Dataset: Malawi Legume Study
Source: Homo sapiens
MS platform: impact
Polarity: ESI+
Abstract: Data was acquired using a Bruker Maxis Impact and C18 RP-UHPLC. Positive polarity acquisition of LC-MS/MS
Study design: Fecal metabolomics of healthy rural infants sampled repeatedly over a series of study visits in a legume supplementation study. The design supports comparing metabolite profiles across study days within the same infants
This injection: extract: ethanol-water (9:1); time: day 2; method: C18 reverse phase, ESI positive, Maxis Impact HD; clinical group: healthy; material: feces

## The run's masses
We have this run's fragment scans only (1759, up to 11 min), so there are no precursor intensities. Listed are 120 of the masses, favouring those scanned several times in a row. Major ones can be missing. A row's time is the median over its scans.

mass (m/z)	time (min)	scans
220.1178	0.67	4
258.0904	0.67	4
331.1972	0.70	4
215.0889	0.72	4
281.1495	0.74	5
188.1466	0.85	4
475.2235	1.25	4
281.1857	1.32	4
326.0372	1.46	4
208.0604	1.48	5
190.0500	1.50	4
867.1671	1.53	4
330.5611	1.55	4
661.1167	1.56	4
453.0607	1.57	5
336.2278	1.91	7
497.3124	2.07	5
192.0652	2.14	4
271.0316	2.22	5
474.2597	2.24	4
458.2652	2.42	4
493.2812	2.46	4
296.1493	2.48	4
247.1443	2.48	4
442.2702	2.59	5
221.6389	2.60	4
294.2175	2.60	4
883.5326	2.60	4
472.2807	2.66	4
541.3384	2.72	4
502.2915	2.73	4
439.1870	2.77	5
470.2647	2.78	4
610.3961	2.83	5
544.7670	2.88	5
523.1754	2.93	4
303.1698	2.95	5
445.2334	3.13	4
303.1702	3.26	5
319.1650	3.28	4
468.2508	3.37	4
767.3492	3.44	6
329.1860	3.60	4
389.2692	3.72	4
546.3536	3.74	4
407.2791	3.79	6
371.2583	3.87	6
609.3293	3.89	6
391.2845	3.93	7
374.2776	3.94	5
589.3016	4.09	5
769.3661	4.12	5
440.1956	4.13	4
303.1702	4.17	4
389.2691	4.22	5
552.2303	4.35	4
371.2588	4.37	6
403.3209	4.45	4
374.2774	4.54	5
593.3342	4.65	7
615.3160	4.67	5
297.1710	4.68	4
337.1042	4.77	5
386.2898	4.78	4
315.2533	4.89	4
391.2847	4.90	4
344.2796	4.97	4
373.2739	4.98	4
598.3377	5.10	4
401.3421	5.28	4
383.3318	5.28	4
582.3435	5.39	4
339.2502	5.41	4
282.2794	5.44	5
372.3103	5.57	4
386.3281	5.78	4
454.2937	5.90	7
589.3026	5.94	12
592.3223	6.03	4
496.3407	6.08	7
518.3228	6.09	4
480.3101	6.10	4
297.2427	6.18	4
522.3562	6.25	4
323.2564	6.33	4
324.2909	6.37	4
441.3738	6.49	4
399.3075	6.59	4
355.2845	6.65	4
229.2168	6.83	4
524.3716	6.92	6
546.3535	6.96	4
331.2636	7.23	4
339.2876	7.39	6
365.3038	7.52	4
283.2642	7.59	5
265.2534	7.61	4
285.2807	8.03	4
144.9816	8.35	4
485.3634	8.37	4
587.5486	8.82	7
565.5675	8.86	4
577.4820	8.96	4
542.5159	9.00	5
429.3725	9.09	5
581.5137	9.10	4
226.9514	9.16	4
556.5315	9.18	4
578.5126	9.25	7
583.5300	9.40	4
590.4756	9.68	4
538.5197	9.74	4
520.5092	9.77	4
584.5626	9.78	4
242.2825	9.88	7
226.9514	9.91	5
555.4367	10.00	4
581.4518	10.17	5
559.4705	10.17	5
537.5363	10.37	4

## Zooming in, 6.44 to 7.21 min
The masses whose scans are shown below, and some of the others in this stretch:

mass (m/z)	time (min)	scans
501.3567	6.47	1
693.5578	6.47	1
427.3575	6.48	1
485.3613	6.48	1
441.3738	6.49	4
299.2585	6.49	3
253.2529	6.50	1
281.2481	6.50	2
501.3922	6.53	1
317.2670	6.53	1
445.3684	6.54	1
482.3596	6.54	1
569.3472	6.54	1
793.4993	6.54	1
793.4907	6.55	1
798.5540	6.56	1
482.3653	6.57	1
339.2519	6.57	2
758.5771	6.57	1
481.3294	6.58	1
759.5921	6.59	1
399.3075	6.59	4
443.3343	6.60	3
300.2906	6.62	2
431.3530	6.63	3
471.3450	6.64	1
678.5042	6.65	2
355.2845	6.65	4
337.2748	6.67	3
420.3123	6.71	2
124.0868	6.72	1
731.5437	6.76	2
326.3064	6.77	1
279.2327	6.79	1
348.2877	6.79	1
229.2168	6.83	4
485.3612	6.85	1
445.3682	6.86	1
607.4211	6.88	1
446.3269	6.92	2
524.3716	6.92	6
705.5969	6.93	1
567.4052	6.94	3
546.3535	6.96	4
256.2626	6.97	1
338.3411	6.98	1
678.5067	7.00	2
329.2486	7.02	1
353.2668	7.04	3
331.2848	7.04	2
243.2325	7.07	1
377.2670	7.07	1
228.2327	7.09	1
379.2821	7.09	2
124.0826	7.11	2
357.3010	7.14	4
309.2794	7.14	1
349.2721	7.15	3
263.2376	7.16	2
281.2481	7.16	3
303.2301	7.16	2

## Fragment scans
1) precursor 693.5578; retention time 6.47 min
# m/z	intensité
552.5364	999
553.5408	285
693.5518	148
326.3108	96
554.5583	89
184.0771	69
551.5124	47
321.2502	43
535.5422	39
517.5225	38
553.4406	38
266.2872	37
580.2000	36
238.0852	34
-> Ion formula probably C37H78N2O7P+. This scan alone may not settle the call. Estimated probability 0.80.
Fragment ions:
  551.5124 = C34H67N2O3+
  552.5364 = C35H70NO3+
  693.5518 = precursor

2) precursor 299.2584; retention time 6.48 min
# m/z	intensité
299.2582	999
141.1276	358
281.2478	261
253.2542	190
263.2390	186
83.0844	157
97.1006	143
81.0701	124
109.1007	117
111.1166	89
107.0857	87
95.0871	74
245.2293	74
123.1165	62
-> Ion C18H35O3+, likely [M+H]+ of C18H34O3; structure open. Estimated probability 0.87.
Structure candidates for C18H34O3 [M+H]+, most likely first:
  10-Oxooctadecanoic acid, CCCCCCCCC(=O)CCCCCCCCC(=O)O, p=0.26
  FA 18:1+1O, CCCCCCCCC1OC1CCCCCCCC(=O)O, p=0.05
  something else, p=0.69
Fragment ions:
  81.0701 = C6H9+
  97.1006 = C7H13+
  107.0857 = C8H11+
  109.1007 = C8H13+
  111.1166 = C8H15+
  123.1165 = C9H15+
  141.1276 = C9H17O+
  281.2478 = C18H33O2+ (H2O lost)
  299.2582 = precursor

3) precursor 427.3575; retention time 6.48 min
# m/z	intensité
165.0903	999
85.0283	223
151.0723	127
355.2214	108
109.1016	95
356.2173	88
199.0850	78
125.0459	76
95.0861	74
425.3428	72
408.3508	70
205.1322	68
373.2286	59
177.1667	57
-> Ion formula probably C29H47O2+. Estimated probability 0.80.
Fragment ions:
  85.0283 = C4H5O2+
  95.0861 = C7H11+
  109.1016 = C8H13+
  165.0903 = C10H13O2+

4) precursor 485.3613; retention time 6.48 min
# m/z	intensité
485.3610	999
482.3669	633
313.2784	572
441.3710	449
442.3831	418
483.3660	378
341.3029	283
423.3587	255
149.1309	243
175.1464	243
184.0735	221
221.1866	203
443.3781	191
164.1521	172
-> Losses from the precursor: CO2 to 441.3710.

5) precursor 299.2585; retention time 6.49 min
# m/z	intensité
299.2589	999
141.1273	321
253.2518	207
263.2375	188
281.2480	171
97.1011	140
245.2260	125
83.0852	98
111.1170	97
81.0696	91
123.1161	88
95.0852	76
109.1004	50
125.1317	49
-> The ion is C18H35O3+. Estimated probability 1.00. Class: Fatty Acyls.
Fragment ions:
  81.0696 = C6H9+
  83.0852 = C6H11+
  95.0852 = C7H11+
  97.1011 = C7H13+
  109.1004 = C8H13+
  111.1170 = C8H15+
  123.1161 = C9H15+
  125.1317 = C9H17+
  141.1273 = C9H17O+
  245.2260 = C18H29+ (3 H2O lost)
  253.2518 = C17H33O+ (CH2O2 lost)
  263.2375 = C18H31O+ (2 H2O lost)
  281.2480 = C18H33O2+ (H2O lost)
  299.2589 = precursor

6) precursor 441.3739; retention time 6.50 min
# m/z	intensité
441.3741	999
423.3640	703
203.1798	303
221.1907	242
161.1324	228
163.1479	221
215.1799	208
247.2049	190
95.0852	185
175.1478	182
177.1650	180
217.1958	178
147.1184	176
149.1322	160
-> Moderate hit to Soyaspongenol C, C1C=C2C3CC(C)(C)C=CC3(C)CCC2(C)C2(C)CCC3C(C)(CO)C(O)CCC3(C)C12; C30H48O2 as [M+H]+. The formula is firmer than the structure.
Fragment ions:
  95.0852 = C7H11+
  149.1322 = C11H17+
  161.1324 = C12H17+
  163.1479 = C12H19+
  175.1478 = C13H19+
  203.1798 = C15H23+
  215.1799 = C16H23+
  217.1958 = C16H25+
  221.1907 = C15H25O+
  247.2049 = C17H27O+
  423.3640 = C30H47O+ (H2O lost)
  441.3741 = precursor

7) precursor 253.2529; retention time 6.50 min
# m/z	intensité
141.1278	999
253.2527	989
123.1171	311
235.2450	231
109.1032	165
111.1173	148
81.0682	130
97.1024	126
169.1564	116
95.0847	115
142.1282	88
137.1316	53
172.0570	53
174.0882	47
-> The ion is C17H33O+. This scan alone may not settle the call. Estimated probability 0.92.
Fragment ions:
  95.0847 = C7H11+
  111.1173 = C8H15+
  123.1171 = C9H15+
  137.1316 = C10H17+
  141.1278 = C9H17O+
  253.2527 = precursor

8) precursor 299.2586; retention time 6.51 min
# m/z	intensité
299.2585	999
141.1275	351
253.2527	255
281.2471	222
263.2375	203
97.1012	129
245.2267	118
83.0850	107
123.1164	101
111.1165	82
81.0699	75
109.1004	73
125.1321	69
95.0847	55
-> The ion is C18H35O3+. Estimated probability 1.00. Class: Fatty Acyls.
Fragment ions:
  81.0699 = C6H9+
  83.0850 = C6H11+
  95.0847 = C7H11+
  97.1012 = C7H13+
  109.1004 = C8H13+
  111.1165 = C8H15+
  123.1164 = C9H15+
  125.1321 = C9H17+
  141.1275 = C9H17O+
  245.2267 = C18H29+ (3 H2O lost)
  253.2527 = C17H33O+ (CH2O2 lost)
  263.2375 = C18H31O+ (2 H2O lost)
  281.2471 = C18H33O2+ (H2O lost)
  299.2585 = precursor

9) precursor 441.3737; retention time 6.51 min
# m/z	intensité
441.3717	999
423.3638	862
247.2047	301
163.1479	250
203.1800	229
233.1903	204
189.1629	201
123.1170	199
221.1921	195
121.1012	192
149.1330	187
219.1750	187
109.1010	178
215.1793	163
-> C30H48O2, [M+H]+: Soyaspongenol C or an isomer (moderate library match). CC1(C)C=CC2(C)CCC3(C)C(=CCC4C5(C)CCC(O)C(C)(CO)C5CCC43C)C2C1. Belongs to Lipids and lipid-like molecules > Prenol lipids.
Fragment ions:
  109.1010 = C8H13+
  121.1012 = C9H13+
  123.1170 = C9H15+
  149.1330 = C11H17+
  163.1479 = C12H19+
  189.1629 = C14H21+
  203.1800 = C15H23+
  215.1793 = C16H23+
  219.1750 = C15H23O+
  233.1903 = C16H25O+
  247.2047 = C17H27O+
  423.3638 = C30H47O+ (H2O lost)
  441.3717 = precursor

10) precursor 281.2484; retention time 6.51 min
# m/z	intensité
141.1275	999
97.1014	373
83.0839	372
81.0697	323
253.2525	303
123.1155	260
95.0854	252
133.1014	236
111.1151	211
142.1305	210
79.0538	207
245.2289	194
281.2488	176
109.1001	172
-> Appears at about the same time as scan 2, and the two masses fit one molecule, C18H34O3, as [M+H]+ there and [M+H-H2O]+ here. The ion is then C18H33O2+.
Fragment ions:
  79.0538 = C6H7+
  81.0697 = C6H9+
  95.0854 = C7H11+
  97.1014 = C7H13+
  109.1001 = C8H13+
  133.1014 = C10H13+
  141.1275 = C9H17O+
  253.2525 = C17H33O+ (CO lost)
  281.2488 = precursor

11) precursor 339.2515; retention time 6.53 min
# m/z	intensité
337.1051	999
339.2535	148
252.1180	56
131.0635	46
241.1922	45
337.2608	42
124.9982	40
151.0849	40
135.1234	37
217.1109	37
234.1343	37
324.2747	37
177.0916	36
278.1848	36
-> Ion formula probably C20H35O4+. This scan alone may not settle the call. Much of the strong signal is not assigned to this ion.

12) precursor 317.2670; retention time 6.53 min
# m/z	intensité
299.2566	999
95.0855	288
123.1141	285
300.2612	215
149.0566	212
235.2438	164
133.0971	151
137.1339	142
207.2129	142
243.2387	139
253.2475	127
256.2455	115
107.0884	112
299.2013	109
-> Tentatively the lipid MG 15:0 (C18H36O4, [M+H]+).

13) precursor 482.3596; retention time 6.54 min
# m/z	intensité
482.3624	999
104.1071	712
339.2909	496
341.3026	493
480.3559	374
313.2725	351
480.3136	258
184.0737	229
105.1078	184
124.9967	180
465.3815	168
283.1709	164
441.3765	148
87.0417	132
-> The ion is C24H53NO6P+. This scan alone may not settle the call.

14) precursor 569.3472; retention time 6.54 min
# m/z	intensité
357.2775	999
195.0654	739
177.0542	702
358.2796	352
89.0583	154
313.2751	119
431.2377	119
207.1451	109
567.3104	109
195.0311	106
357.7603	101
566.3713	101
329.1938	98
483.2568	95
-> Ion formula probably C34H49O7+. Estimated probability 0.85.
Fragment ions:
  177.0542 = C10H9O3+
  195.0654 = C10H11O4+
  313.2751 = C19H37O3+
  329.1938 = C17H29O6+
  357.2775 = C24H37O2+

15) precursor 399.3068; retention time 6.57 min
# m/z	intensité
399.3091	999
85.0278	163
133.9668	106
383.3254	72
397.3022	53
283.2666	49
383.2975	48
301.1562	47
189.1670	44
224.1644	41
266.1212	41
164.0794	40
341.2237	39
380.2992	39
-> Ion formula probably C21H44NaO5+. This ion alone may not settle the call.

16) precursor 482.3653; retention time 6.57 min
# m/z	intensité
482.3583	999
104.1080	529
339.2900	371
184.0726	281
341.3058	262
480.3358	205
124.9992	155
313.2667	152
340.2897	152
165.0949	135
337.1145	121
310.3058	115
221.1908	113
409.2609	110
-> Small ions: 104.1080 C5H14NO+.

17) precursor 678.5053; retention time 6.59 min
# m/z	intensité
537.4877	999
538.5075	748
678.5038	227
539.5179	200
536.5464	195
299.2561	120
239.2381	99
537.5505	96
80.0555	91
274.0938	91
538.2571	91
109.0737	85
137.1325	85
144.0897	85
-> Level 3: PE 31:0 | C36H72NO8P | [M+H]+. Only the total of carbons and double bonds is known.
Fragment ions:
  137.1325 = C10H17+
  239.2381 = C16H31O+
  299.2561 = C18H35O3+
  537.4877 = C34H65O4+
  678.5038 = precursor

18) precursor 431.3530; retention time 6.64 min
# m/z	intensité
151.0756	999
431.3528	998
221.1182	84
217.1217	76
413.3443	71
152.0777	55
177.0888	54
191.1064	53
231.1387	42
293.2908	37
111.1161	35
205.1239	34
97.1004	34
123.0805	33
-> The ion is C28H47O3+. Estimated probability 1.00. Class: Prenol lipids.
Fragment ions:
  151.0756 = C9H11O2+
  191.1064 = C12H15O2+
  217.1217 = C14H17O2+
  221.1182 = C13H17O3+
  231.1387 = C15H19O2+
  431.3528 = precursor

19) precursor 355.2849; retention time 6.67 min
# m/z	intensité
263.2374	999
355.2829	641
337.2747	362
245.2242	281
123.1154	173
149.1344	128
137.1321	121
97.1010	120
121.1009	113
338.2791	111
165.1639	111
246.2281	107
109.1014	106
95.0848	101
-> Lipid MG 18:2 (C21H38O4, [M+H]+), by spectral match.
Fragment ions:
  95.0848 = C7H11+
  97.1010 = C7H13+
  109.1014 = C8H13+
  121.1009 = C9H13+
  137.1321 = C10H17+
  165.1639 = C12H21+
  263.2374 = C18H31O+ (C3H8O3 lost)
  337.2747 = C21H37O3+ (H2O lost)
  355.2829 = precursor

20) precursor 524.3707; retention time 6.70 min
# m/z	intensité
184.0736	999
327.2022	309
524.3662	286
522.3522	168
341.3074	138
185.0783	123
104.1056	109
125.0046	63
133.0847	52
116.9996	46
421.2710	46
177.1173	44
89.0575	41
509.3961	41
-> LPC 18:0, C26H54NO7P, [M+H]+; lysophosphatidylcholine by its class-specific fragments. The spectrum gives chain length, not branching or attachment site.
Fragment ions:
  184.0736 = C5H15NO4P+
  341.3074 = C24H39N+•
  421.2710 = C21H42O6P+
  524.3662 = precursor

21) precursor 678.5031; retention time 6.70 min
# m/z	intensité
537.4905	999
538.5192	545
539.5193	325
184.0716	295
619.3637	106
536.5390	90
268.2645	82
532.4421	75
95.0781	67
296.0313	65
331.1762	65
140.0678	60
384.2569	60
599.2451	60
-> Ion formula probably C36H73NO8P+. This scan alone may not settle the call. Estimated probability 0.77.
Fragment ions:
  268.2645 = C17H34NO+
  536.5390 = C35H70NO2+
  537.4905 = C34H65O4+
  538.5192 = C34H68NO3+

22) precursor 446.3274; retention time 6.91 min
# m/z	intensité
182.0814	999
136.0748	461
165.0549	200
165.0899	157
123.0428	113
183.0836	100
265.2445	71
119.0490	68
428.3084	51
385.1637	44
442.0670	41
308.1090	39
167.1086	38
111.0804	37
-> The ion is C27H44NO4+. Estimated probability 0.99.
Fragment ions:
  119.0490 = C8H7O+
  136.0748 = C8H10NO+
  165.0549 = C9H9O3+
  165.0899 = C10H13O2+
  182.0814 = C9H12NO3+

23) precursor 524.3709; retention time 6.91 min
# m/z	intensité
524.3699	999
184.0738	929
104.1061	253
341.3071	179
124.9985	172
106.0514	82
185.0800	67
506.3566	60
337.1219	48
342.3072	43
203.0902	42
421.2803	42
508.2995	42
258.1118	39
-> LPC 18:0, C26H54NO7P, [M+H]+; lysophosphatidylcholine by its class-specific fragments.
Fragment ions:
  104.1061 = C5H14NO+
  184.0738 = C5H15NO4P+
  341.3071 = C24H39N+•
  524.3699 = precursor

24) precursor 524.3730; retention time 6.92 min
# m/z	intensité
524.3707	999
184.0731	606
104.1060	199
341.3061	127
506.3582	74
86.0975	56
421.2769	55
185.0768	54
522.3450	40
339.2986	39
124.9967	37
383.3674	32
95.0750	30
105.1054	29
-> Fragments are those of a lysophosphatidylcholine. Mass fits LPC 18:0, C26H54NO7P, as [M+H]+.
Fragment ions:
  104.1060 = C5H14NO+
  184.0731 = C5H15NO4P+
  341.3061 = C21H41O3+
  506.3582 = C26H53NO6P+ (H2O lost)
  524.3707 = precursor

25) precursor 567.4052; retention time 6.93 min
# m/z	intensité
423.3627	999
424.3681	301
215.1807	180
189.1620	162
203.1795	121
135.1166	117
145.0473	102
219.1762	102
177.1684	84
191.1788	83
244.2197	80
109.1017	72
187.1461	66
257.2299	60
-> The ion is C36H55O5+. Estimated probability 0.97.
Fragment ions:
  109.1017 = C8H13+
  135.1166 = C10H15+
  191.1788 = C14H23+
  203.1795 = C15H23+
  215.1807 = C16H23+
  423.3627 = C30H47O+

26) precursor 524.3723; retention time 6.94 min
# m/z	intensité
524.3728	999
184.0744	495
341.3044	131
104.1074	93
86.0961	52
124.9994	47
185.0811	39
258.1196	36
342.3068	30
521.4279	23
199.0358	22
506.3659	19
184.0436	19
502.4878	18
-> LPC 18:0, C26H54NO7P, [M+H]+; lysophosphatidylcholine by its class-specific fragments.
Fragment ions:
  86.0961 = C5H12N+
  104.1074 = C5H14NO+
  124.9994 = C2H6O4P+
  185.0811 = C9H13O4+
  199.0358 = C5H12O6P+
  341.3044 = C21H41O3+
  524.3728 = precursor

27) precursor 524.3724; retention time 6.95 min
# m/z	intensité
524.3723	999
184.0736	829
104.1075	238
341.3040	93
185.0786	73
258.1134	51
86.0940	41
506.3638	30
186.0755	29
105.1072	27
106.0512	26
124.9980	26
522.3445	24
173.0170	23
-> LPC 18:0, C26H54NO7P, [M+H]+; lysophosphatidylcholine by its class-specific fragments. Branching and the place of the chain on the backbone are not determined.
Fragment ions:
  104.1075 = C5H14NO+
  184.0736 = C5H15NO4P+
  341.3040 = C21H41O3+
  524.3723 = precursor

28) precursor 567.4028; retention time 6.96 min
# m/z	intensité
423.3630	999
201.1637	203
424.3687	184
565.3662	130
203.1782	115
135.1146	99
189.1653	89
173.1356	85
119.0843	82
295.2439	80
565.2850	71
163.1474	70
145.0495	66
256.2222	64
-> Ion formula probably C36H55O5+. Estimated probability 0.82. Class: Prenol lipids.
Fragment ions:
  145.0495 = C6H9O4+
  163.1474 = C12H19+
  201.1637 = C15H21+
  203.1782 = C15H23+
  423.3630 = C30H47O+

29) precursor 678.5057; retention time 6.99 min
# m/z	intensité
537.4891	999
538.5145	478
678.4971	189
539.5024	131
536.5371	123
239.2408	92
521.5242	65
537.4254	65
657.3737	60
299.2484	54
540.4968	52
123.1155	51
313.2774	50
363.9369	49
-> [M+H]+ of PE 31:0, C36H72NO8P (rule-based lipid annotation).
Fragment ions:
  536.5371 = C35H70NO2+
  537.4254 = C29H62O6P+
  537.4891 = C34H65O4+
  539.5024 = C34H67O4+
  540.4968 = C33H66NO4+

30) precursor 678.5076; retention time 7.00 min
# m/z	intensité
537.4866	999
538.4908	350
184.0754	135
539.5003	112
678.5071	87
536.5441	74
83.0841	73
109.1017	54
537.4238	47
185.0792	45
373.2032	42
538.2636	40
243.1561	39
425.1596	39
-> The ion is C36H73NO8P+. Estimated probability 0.99. Class: Glycerophospholipids.
Fragment ions:
  109.1017 = C8H13+
  184.0754 = C12H10NO+
  537.4866 = C34H65O4+
  539.5003 = C34H67O4+
  678.5071 = precursor

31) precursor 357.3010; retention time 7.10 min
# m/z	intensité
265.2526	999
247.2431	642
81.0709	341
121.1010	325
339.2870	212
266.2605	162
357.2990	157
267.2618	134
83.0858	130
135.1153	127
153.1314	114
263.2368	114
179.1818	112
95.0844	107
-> Ion C21H41O4+, likely [M+H]+ of C21H40O4; structure open. Estimated probability 0.79.
Fragment ions:
  81.0709 = C6H9+
  83.0858 = C6H11+
  95.0844 = C7H11+
  121.1010 = C9H13+
  247.2431 = C18H31+
  263.2368 = C18H31O+
  265.2526 = C18H33O+ (C3H8O3 lost)
  339.2870 = C21H39O3+ (H2O lost)
  357.2990 = precursor

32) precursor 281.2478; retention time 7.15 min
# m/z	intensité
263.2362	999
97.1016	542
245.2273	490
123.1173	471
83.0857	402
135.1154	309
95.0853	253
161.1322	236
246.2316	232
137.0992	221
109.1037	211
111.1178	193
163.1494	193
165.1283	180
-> The ion is C18H33O2+. Estimated probability 1.00.
Fragment ions:
  83.0857 = C6H11+
  95.0853 = C7H11+
  97.1016 = C7H13+
  111.1178 = C8H15+
  123.1173 = C9H15+
  165.1283 = C11H17O+
  245.2273 = C18H29+ (2 H2O lost)
  263.2362 = C18H31O+ (H2O lost)

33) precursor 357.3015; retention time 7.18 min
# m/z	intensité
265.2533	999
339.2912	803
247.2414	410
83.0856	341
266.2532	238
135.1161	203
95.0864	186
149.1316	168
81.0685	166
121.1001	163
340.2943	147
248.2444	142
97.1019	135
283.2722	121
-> C21H40O4, [M+H]+: MG 18:1 or an isomer (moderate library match). Double-bond position and branching are not determined.
Fragment ions:
  83.0856 = C6H11+
  95.0864 = C7H11+
  97.1019 = C7H13+
  121.1001 = C9H13+
  135.1161 = C10H15+
  149.1316 = C11H17+
  247.2414 = C18H31+
  265.2533 = C18H33O+ (C3H8O3 lost)
  339.2912 = C21H39O3+ (H2O lost)

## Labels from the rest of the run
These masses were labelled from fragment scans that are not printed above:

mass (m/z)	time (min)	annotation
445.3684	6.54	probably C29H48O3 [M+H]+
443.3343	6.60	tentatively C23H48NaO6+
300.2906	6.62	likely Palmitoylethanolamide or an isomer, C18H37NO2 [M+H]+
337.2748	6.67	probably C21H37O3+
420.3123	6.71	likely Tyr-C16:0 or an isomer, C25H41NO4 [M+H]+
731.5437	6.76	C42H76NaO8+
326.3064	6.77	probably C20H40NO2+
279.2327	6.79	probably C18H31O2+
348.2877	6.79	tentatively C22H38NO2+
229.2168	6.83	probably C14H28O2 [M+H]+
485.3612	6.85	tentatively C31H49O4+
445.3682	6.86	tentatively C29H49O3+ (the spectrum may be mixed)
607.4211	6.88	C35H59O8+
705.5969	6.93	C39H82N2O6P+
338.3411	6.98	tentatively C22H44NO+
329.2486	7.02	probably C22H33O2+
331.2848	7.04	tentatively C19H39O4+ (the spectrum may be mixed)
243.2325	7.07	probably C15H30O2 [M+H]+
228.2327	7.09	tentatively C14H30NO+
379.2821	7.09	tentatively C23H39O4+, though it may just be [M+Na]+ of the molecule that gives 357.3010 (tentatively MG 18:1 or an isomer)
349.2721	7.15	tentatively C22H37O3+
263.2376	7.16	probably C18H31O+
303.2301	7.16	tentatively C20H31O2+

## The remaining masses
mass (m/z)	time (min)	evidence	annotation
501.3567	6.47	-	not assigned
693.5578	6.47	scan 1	tentatively C37H78N2O7P+
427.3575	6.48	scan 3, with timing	probably [M+H-H2O]+ of the molecule that gives 445.3684 (C29H48O3)
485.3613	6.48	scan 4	not assigned
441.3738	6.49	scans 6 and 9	tentatively Soyaspongenol C or an isomer, C30H48O2 [M+H]+
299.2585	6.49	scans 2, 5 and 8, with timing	probably [M+H-H2O]+ of the molecule that gives 317.2670 (tentatively MG 15:0)
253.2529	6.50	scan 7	probably C17H33O+
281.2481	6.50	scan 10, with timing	probably [M+H-2H2O]+ of the molecule that gives 317.2670 (tentatively MG 15:0)
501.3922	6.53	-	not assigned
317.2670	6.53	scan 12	tentatively MG 15:0, C18H36O4 [M+H]+
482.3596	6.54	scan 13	probably C24H53NO6P+
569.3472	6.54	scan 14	tentatively C34H49O7+
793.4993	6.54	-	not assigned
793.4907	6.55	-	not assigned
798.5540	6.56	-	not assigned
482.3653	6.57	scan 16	not assigned
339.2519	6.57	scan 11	tentatively C20H35O4+ (the spectrum may be mixed)
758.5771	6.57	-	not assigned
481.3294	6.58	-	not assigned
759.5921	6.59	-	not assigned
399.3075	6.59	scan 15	tentatively C21H44NaO5+
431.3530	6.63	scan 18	C28H47O3+
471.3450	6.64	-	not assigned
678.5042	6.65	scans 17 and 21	PE 31:0, C36H72NO8P [M+H]+
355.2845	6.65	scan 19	putatively MG 18:2, C21H38O4 [M+H]+
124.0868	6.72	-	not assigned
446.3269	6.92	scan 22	C27H44NO4+
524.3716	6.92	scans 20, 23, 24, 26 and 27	LPC 18:0, C26H54NO7P [M+H]+
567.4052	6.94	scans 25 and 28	C36H55O5+
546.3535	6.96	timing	probably [M+Na]+ of the molecule that gives 524.3716 (LPC 18:0)
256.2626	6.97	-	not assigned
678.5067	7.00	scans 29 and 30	PE 31:0, C36H72NO8P [M+H]+
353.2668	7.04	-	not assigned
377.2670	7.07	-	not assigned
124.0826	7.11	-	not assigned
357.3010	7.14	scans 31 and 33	tentatively MG 18:1 or an isomer, C21H40O4 [M+H]+
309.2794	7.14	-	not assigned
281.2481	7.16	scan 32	C18H33O2+

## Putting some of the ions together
- At 6.53 min, 3 masses probably come from one molecule, tentatively MG 15:0 (C18H36O4): 317.2670 [M+H]+, 299.2585 [M+H-H2O]+ and 281.2481 [M+H-2H2O]+.
- At 6.54 min, 2 masses probably come from one molecule, C29H48O3: 445.3684 [M+H]+ and 427.3575 [M+H-H2O]+.
- At 6.92 min, 2 masses probably come from one molecule, LPC 18:0 (C26H54NO7P): 524.3716 [M+H]+ and 546.3535 [M+Na]+.